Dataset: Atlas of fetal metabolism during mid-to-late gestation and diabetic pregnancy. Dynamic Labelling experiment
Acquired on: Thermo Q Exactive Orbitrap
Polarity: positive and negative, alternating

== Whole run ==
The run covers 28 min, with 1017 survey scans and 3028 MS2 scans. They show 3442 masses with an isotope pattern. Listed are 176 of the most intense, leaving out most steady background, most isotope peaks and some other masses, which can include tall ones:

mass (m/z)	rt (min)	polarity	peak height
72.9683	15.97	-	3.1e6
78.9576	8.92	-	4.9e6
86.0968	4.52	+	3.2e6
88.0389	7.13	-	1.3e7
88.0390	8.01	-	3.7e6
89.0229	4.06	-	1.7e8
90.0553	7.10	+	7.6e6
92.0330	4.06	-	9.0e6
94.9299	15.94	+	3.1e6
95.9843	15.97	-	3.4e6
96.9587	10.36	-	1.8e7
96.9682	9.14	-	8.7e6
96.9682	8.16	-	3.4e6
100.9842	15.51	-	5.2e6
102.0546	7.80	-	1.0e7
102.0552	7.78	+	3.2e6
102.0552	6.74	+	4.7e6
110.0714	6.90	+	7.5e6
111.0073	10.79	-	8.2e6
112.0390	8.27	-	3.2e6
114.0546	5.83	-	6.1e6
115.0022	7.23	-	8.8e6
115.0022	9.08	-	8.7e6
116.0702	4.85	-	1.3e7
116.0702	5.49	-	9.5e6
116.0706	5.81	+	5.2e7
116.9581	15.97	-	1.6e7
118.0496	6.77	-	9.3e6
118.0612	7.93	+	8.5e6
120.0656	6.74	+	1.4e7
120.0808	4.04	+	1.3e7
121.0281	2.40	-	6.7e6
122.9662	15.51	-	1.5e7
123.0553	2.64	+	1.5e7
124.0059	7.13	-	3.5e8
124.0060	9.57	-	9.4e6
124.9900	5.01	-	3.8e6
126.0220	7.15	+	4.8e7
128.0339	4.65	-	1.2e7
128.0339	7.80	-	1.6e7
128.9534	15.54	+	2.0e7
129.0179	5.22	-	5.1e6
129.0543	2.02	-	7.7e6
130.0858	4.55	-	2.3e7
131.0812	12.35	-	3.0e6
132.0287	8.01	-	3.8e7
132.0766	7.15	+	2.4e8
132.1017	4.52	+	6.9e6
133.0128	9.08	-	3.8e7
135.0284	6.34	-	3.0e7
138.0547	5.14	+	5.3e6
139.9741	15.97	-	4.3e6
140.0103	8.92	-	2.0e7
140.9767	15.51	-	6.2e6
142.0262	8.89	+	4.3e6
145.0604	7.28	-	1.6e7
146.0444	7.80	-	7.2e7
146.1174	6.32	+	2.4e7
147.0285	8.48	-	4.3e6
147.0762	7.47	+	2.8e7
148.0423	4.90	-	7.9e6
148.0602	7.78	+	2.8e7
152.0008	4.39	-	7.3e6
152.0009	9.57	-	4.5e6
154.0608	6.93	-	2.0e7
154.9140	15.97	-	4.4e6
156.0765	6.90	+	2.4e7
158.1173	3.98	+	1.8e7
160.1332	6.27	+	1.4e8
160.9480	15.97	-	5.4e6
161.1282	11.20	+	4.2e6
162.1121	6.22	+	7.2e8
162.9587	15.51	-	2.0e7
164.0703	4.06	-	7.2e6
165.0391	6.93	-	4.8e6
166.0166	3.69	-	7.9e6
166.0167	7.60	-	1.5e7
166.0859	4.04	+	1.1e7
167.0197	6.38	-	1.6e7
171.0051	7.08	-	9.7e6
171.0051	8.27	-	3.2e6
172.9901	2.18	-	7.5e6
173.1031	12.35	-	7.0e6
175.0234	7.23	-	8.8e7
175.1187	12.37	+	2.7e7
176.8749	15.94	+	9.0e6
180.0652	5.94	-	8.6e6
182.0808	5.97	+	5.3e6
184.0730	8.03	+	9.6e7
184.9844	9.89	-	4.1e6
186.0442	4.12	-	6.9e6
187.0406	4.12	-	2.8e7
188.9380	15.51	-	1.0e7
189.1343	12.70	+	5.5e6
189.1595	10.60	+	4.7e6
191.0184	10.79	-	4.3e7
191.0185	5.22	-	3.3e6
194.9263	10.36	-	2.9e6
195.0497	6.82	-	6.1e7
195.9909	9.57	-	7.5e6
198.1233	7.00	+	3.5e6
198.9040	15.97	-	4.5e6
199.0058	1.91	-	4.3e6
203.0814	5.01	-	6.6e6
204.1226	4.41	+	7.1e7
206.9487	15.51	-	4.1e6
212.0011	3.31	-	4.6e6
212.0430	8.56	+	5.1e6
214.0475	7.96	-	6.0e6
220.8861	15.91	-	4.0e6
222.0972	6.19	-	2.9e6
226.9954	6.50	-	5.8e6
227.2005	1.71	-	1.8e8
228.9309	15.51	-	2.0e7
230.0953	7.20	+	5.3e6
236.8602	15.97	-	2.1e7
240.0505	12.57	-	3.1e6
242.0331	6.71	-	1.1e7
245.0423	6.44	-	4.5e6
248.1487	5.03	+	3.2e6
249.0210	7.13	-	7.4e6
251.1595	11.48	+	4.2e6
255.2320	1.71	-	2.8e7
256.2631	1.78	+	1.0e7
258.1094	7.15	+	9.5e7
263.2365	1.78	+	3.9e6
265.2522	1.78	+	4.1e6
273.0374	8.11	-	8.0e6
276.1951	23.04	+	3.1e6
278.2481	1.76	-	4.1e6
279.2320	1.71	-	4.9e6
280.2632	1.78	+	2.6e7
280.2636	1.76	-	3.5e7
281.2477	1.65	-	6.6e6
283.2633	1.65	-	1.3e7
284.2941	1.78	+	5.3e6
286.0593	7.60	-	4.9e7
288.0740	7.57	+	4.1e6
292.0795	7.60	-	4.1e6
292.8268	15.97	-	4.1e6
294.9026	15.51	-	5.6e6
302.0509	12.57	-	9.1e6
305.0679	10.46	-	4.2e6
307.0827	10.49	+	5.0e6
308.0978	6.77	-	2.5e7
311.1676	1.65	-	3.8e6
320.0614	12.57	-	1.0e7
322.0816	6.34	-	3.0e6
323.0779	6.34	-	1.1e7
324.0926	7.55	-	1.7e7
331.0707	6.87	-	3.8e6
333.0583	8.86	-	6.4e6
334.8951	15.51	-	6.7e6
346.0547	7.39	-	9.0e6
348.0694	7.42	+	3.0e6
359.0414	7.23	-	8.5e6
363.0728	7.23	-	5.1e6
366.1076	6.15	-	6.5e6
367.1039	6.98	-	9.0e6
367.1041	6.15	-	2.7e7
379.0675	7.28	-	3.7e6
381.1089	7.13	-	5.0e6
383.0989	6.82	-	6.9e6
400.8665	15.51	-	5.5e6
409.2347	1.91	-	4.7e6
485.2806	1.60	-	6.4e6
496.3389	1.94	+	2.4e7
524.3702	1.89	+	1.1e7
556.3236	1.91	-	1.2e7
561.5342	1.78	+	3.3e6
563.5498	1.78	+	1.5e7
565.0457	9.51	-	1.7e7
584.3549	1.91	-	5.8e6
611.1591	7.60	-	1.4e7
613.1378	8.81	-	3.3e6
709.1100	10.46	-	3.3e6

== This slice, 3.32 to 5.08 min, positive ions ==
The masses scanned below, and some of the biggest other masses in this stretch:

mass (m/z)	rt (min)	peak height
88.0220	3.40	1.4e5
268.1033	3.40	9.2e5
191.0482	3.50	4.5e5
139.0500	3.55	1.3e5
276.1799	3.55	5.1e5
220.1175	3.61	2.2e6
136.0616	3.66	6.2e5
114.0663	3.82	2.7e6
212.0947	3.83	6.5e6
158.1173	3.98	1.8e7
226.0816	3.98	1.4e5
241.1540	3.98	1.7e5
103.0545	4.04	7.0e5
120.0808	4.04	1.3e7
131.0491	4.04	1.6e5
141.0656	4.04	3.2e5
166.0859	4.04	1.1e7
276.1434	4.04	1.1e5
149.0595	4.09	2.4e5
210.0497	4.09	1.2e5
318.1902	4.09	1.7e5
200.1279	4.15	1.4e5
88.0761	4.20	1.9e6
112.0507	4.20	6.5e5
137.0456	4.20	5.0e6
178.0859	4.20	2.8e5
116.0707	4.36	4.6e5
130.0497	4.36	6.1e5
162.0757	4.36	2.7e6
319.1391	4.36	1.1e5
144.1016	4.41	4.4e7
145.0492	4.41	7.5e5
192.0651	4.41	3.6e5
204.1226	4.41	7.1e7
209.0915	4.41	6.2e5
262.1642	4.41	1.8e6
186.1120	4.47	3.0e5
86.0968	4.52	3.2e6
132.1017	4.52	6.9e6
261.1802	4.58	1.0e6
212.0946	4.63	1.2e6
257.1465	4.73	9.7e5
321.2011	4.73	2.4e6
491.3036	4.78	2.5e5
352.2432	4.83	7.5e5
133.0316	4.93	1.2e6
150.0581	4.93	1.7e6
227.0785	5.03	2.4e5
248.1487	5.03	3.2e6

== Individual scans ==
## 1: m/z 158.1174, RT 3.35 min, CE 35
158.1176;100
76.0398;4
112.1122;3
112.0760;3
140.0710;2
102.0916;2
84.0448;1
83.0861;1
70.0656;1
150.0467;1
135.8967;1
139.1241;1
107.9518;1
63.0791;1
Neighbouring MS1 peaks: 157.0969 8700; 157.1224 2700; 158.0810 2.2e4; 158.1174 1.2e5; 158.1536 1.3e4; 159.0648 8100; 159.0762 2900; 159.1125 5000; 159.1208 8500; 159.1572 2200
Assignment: C8H16NO2+; most likely C8H15NO2 as [M+H]+. No structure assigned. Estimated probability 0.91. Class: Carboxylic acids and derivatives.
Assigned peaks:
- 70.0656 = C4H8N+
- 76.0398 = C2H6NO2+
- 83.0861 = C6H11+
- 84.0448 = C4H6NO+
- 102.0916 = C5H12NO+
- 112.0760 = C6H10NO+
- 112.1122 = C7H14N+
- 158.1176 = precursor
Ranked candidates for C8H15NO2 [M+H]+:
- N-cyclohexylglycine, O=C(O)CNC1CCCCC1, p=31%
- 2-(3-cyclopropylpropylamino)acetic acid, O=C(O)CNCCCC1CC1, p=3%
- none of these, p=66%

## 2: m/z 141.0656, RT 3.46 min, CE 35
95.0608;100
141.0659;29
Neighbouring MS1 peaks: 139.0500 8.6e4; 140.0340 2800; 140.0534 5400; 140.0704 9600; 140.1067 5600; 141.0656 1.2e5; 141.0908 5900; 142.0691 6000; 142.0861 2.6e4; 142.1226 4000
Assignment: C6H9N2O2+; most likely C6H8N2O2 as [M+H]+. No structure assigned. Estimated probability 0.99.
Assigned peaks:
- 95.0608 = C5H7N2+
- 141.0659 = precursor
Ranked candidates for C6H8N2O2 [M+H]+:
- Methylimidazoleacetic acid, Cn1cnc(CC(=O)O)c1, p=26%
- none of these, p=74%

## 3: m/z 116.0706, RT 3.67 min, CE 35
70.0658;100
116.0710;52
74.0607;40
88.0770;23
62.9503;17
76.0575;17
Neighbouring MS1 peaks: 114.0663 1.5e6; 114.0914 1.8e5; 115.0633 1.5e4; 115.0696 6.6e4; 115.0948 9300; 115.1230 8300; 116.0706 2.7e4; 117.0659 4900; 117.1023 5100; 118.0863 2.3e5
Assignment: C5H10NO2+; most likely C5H9NO2 as [M+H]+. No structure assigned. Estimated probability 0.77. Class: Carboxylic acids and derivatives.
Assigned peaks:
- 70.0658 = C4H8N+
- 74.0607 = C3H8NO+
- 116.0710 = precursor
Ranked candidates for C5H9NO2 [M+H]+:
- Proline, O=C(O)C1CCCN1, p=19%
- none of these, p=81%

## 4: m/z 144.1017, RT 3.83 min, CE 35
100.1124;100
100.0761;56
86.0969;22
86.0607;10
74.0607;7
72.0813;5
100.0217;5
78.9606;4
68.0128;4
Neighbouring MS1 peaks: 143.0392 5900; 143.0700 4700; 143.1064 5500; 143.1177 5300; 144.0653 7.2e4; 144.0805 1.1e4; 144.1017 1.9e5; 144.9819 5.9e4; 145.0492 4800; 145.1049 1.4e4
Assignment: The ion is C7H14NO2+. Estimated probability 0.96.
Assigned peaks:
- 68.0128 = C3H2NO+
- 72.0813 = C4H10N+
- 74.0607 = C3H8NO+
- 86.0607 = C4H8NO+
- 86.0969 = C5H12N+
- 100.0761 = C5H10NO+
- 100.1124 = C6H14N+

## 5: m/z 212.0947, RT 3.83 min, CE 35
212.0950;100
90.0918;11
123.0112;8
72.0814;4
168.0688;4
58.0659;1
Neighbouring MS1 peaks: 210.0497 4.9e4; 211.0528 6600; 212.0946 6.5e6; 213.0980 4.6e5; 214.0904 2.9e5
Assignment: The ion is C7H18NO4S+. Estimated probability 1.00.
Assigned peaks:
- 58.0659 = C3H8N+
- 72.0814 = C4H10N+
- 90.0918 = C4H12NO+
- 123.0112 = C3H7O3S+
- 168.0688 = C5H14NO3S+
- 212.0950 = precursor

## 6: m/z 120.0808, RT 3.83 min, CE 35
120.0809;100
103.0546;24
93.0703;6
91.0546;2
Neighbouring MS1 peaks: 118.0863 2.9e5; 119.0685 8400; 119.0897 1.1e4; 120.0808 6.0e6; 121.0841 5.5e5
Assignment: The ion is C8H10N+. Estimated probability 1.00.
Assigned peaks:
- 91.0546 = C7H7+
- 93.0703 = C7H9+
- 103.0546 = C8H7+
- 120.0809 = precursor

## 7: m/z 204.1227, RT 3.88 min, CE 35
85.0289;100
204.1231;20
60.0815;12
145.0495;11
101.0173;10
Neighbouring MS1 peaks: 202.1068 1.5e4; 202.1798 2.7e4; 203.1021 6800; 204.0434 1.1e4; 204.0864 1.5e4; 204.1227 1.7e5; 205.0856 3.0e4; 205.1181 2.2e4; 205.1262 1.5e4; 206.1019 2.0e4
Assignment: The ion is C9H18NO4+. Estimated probability 1.00. Class: Carboxylic acids and derivatives.
Assigned peaks:
- 60.0815 = C3H10N+
- 85.0289 = C4H5O2+
- 145.0495 = C6H9O4+
- 204.1231 = precursor

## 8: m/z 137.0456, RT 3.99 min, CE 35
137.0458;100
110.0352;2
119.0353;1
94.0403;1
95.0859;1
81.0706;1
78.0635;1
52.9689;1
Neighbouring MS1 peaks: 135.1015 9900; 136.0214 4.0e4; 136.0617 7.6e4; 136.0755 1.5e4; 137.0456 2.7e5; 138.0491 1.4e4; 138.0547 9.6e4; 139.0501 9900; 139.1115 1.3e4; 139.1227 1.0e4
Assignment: C5H5N4O+; most likely C5H4N4O as [M+H]+. No structure assigned. Estimated probability 0.99.
Assigned peaks:
- 94.0403 = C4H4N3+
- 110.0352 = C4H4N3O+
- 119.0353 = C5H3N4+
- 137.0458 = precursor
Ranked candidates for C5H4N4O [M+H]+:
- Hypoxanthine, Oc1ncnc2nc[nH]c12, p=43%
- Allopurinol, Oc1ncnc2n[nH]cc12, p=7%
- none of these, p=50%

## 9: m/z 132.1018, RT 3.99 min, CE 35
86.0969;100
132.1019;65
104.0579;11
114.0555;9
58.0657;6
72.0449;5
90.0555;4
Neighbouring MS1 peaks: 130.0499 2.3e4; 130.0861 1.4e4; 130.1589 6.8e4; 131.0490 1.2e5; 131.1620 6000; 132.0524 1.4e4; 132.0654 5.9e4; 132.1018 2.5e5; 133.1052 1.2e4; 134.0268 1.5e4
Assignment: Tentatively Isoleucine, CCC(C)C(N)C(=O)O or a related isomer (C6H13NO2, [M+H]+). Estimated probability 0.51.
Assigned peaks:
- 58.0657 = C3H8N+
- 72.0449 = C3H6NO+
- 86.0969 = C5H12N+
- 90.0555 = C3H8NO2+
- 132.1019 = precursor

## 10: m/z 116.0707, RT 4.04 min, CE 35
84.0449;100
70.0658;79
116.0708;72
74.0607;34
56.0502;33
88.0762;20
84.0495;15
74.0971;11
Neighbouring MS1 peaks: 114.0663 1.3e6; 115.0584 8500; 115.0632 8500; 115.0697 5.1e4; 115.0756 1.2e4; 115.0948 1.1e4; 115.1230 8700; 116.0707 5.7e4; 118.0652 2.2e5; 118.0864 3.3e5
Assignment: The ion is C5H10NO2+. May be an in-source fragment. Estimated probability 1.00.
Assigned peaks:
- 56.0502 = C3H6N+
- 70.0658 = C4H8N+
- 74.0607 = C3H8NO+
- 84.0449 = C4H6NO+
- 88.0762 = C4H10NO+
- 116.0708 = precursor

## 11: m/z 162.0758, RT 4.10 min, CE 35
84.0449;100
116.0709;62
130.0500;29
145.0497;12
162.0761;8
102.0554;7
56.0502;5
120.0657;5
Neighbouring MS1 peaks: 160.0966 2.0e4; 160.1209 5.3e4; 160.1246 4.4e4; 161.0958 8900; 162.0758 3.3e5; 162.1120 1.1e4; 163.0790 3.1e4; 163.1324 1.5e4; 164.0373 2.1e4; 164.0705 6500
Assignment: Level 2: Glutamic acid gamma methyl ester | C6H11NO4 | [M+H]+ | COC(=O)CCC(N)C(=O)O.
Assigned peaks:
- 56.0502 = C3H6N+
- 84.0449 = C4H6NO+
- 102.0554 = C4H8NO2+ (*CCC(N)C(=O)O)
- 116.0709 = C5H10NO2+
- 130.0500 = C5H8NO3+
- 145.0497 = C6H9O4+
- 162.0761 = precursor

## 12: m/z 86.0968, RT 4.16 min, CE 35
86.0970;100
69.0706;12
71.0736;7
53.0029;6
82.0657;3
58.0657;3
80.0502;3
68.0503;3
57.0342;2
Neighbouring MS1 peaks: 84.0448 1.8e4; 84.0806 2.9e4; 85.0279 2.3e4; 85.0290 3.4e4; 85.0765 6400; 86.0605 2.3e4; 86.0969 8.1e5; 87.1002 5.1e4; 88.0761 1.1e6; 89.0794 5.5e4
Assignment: Appears at about the same time as scan 9, whose fragments include this mass, so it may be a piece broken off in the ion source. Going by this scan only: Tentative composition C5H12N+. Estimated probability 0.82.
Assigned peaks:
- 58.0657 = C3H8N+
- 69.0706 = C5H9+
- 86.0970 = precursor
Ranked candidates for C5H11N [M+H]+:
- Piperidine, C1CCNCC1, p=10%
- 3-methylbut-3-en-2-amine, C=C(C)C(C)N, p=4%
- none of these, p=86%

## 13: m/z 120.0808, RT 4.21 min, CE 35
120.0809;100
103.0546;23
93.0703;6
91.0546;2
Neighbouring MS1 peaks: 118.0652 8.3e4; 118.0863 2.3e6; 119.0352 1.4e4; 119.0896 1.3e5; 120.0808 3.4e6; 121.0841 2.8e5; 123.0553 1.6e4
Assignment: The ion is C8H10N+. Estimated probability 1.00.
Assigned peaks:
- 91.0546 = C7H7+
- 93.0703 = C7H9+
- 103.0546 = C8H7+
- 120.0809 = precursor

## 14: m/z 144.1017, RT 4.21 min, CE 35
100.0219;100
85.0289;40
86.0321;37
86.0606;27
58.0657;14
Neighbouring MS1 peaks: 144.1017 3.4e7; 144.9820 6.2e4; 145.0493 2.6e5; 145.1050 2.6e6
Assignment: The ion is C7H14NO2+. Much of the strong signal is not assigned to this ion.

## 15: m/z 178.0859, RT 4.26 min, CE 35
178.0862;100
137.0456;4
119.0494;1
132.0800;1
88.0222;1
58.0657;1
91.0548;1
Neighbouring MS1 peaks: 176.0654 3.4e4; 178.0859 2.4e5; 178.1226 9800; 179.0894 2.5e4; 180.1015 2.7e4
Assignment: Tentative composition C10H12NO2+.

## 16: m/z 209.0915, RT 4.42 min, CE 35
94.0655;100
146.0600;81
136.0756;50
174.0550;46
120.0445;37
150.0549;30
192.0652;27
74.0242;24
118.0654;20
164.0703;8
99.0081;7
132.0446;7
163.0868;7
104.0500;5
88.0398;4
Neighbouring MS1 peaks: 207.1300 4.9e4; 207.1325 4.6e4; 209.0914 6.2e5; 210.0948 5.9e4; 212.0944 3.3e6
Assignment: [M+H]+, C10H12N2O3, Nc1ccccc1C(=O)CC(N)C(=O)O, Kynurenine [level 2]. (Organooxygen compounds).
Assigned peaks:
- 74.0242 = C2H4NO2+
- 88.0398 = C3H6NO2+
- 94.0655 = C6H8N+ (*c1ccccc1N)
- 99.0081 = C4H3O3+
- 104.0500 = C7H6N+
- 118.0654 = C8H8N+
- 120.0445 = C7H6NO+ (*C(=O)c1ccccc1N)
- 132.0446 = C8H6NO+
- 136.0756 = C8H10NO+ (*CC(=O)c1ccccc1N)
- 146.0600 = C9H8NO+
- 150.0549 = C8H8NO2+
- 163.0868 = C9H11N2O+
- 164.0703 = C9H10NO2+
- 174.0550 = C10H8NO2+
- 192.0652 = C10H10NO3+

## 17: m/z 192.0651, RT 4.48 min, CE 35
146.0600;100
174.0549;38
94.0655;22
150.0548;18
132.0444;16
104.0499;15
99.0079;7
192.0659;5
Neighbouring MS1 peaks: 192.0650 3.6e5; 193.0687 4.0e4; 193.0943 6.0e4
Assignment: Appears at about the same time as scan 16, and together they fit one molecule, C10H12N2O3, as [M+H]+ there and [M+H-NH3]+ here. So this ion is probably C10H10NO3+.
Assigned peaks:
- 94.0655 = C6H8N+
- 99.0079 = C4H3O3+
- 104.0499 = C7H6N+
- 132.0444 = C8H6NO+
- 146.0600 = C9H8NO+
- 150.0548 = C8H8NO2+
- 174.0549 = C10H8NO2+
- 192.0659 = precursor

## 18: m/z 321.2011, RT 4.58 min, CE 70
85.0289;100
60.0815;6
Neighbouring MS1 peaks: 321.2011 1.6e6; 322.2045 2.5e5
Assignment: Tentative formulas, best first: C14H29N2O6+, score 0.88. If right, neutral C14H28N2O6, [M+H]+. If C14H29N2O6+: assigned product ions: 85.0289 C4H5O2+, 60.0815 C3H10N+. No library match.

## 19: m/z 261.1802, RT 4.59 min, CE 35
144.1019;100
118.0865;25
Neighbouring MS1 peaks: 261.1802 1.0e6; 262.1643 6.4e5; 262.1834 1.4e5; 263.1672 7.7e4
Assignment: The ion is C12H25N2O4+. Estimated probability 0.99.
Assigned peaks:
- 118.0865 = C5H12NO2+
- 144.1019 = C7H14NO2+

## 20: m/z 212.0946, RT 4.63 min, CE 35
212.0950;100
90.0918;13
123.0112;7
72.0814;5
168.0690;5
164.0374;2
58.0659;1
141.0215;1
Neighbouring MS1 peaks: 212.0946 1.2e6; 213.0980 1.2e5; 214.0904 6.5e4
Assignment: The ion is C7H18NO4S+. Estimated probability 1.00.
Assigned peaks:
- 58.0659 = C3H8N+
- 72.0814 = C4H10N+
- 90.0918 = C4H12NO+
- 123.0112 = C3H7O3S+
- 141.0215 = C3H9O4S+
- 164.0374 = C5H10NO3S+
- 168.0690 = C5H14NO3S+
- 212.0950 = precursor

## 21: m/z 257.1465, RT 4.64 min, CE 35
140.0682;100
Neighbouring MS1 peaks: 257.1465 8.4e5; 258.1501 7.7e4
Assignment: The ion is C10H22N2NaO4+. Estimated probability 0.96. Class: Carboxylic acids and derivatives.
Assigned peaks:
- 140.0682 = C5H11NNaO2+

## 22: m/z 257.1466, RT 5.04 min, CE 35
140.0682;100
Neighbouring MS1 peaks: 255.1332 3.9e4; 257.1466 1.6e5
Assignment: The ion is C10H22N2NaO4+. Estimated probability 0.97.
Assigned peaks:
- 140.0682 = C5H11NNaO2+

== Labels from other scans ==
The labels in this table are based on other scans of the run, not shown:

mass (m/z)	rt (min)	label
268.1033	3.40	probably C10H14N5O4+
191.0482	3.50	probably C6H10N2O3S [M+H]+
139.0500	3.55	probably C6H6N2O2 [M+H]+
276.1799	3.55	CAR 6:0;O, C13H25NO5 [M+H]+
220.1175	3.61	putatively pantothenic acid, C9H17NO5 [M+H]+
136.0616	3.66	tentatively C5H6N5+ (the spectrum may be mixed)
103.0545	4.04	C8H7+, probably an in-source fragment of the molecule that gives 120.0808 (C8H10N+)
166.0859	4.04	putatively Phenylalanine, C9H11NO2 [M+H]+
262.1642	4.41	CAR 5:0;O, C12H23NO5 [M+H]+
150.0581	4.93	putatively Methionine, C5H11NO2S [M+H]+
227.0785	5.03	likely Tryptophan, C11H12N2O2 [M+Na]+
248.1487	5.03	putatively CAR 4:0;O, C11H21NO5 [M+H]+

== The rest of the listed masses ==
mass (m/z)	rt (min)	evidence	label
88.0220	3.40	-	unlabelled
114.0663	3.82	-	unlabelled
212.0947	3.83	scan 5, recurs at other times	C7H18NO4S+ (perhaps background, or a peak's tail)
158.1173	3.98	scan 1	probably C8H15NO2 [M+H]+
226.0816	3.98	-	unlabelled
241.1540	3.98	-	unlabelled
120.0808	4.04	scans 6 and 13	C8H10N+
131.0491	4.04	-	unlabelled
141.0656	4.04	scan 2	probably C6H8N2O2 [M+H]+
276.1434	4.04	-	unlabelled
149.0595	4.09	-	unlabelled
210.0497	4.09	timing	probably [M+2Na-H]+ of the molecule that gives 166.0859 (putatively Phenylalanine)
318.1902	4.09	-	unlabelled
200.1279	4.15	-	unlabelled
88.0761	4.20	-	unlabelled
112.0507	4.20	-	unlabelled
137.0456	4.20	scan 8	probably C5H4N4O [M+H]+
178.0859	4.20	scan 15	tentatively C10H12NO2+
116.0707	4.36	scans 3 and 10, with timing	C5H10NO2+, probably an in-source fragment of the molecule that gives 162.0757 (putatively Glutamic acid gamma methyl ester)
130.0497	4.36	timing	probably an in-source fragment of the molecule that gives 162.0757 (putatively Glutamic acid gamma methyl ester)
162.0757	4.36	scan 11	putatively Glutamic acid gamma methyl ester, C6H11NO4 [M+H]+
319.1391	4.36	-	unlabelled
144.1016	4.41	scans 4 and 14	C7H14NO2+
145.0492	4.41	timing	probably [M+H-NH3]+ of the molecule that gives 162.0757 (putatively Glutamic acid gamma methyl ester)
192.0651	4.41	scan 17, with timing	probably [M+H-NH3]+ of the molecule that gives 209.0915 (putatively Kynurenine)
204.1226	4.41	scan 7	C9H18NO4+
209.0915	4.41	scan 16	putatively Kynurenine, C10H12N2O3 [M+H]+
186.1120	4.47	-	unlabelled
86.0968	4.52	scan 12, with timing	C5H12N+, probably an in-source fragment of the molecule that gives 132.1017 (tentatively Isoleucine or an isomer)
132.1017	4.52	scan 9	tentatively Isoleucine or an isomer, C6H13NO2 [M+H]+
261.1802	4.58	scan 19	C12H25N2O4+
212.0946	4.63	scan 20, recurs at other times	C7H18NO4S+ (perhaps background, or a peak's tail)
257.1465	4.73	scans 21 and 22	C10H22N2NaO4+
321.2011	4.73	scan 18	unlabelled
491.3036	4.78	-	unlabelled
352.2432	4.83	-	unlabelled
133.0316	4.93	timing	probably [M+H-NH3]+ of the molecule that gives 150.0581 (putatively Methionine)

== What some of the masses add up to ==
- At 4.04 min, 2 masses probably come from one molecule, putatively Phenylalanine (C9H11NO2): 166.0859 [M+H]+ and 210.0497 [M+2Na-H]+.
- At 4.36 min, 4 masses probably come from one molecule, putatively Glutamic acid gamma methyl ester (C6H11NO4): 162.0757 [M+H]+, 145.0492 [M+H-NH3]+, 116.0707 fragment and 130.0497 fragment.
- At 4.41 min, 2 masses probably come from one molecule, putatively Kynurenine (C10H12N2O3): 209.0915 [M+H]+ and 192.0651 [M+H-NH3]+.
- At 4.52 min, 2 masses probably come from one molecule, tentatively Isoleucine or an isomer (C6H13NO2): 132.1017 [M+H]+ and 86.0968 fragment.
- At 4.93 min, 2 masses probably come from one molecule, putatively Methionine (C5H11NO2S): 150.0581 [M+H]+ and 133.0316 [M+H-NH3]+.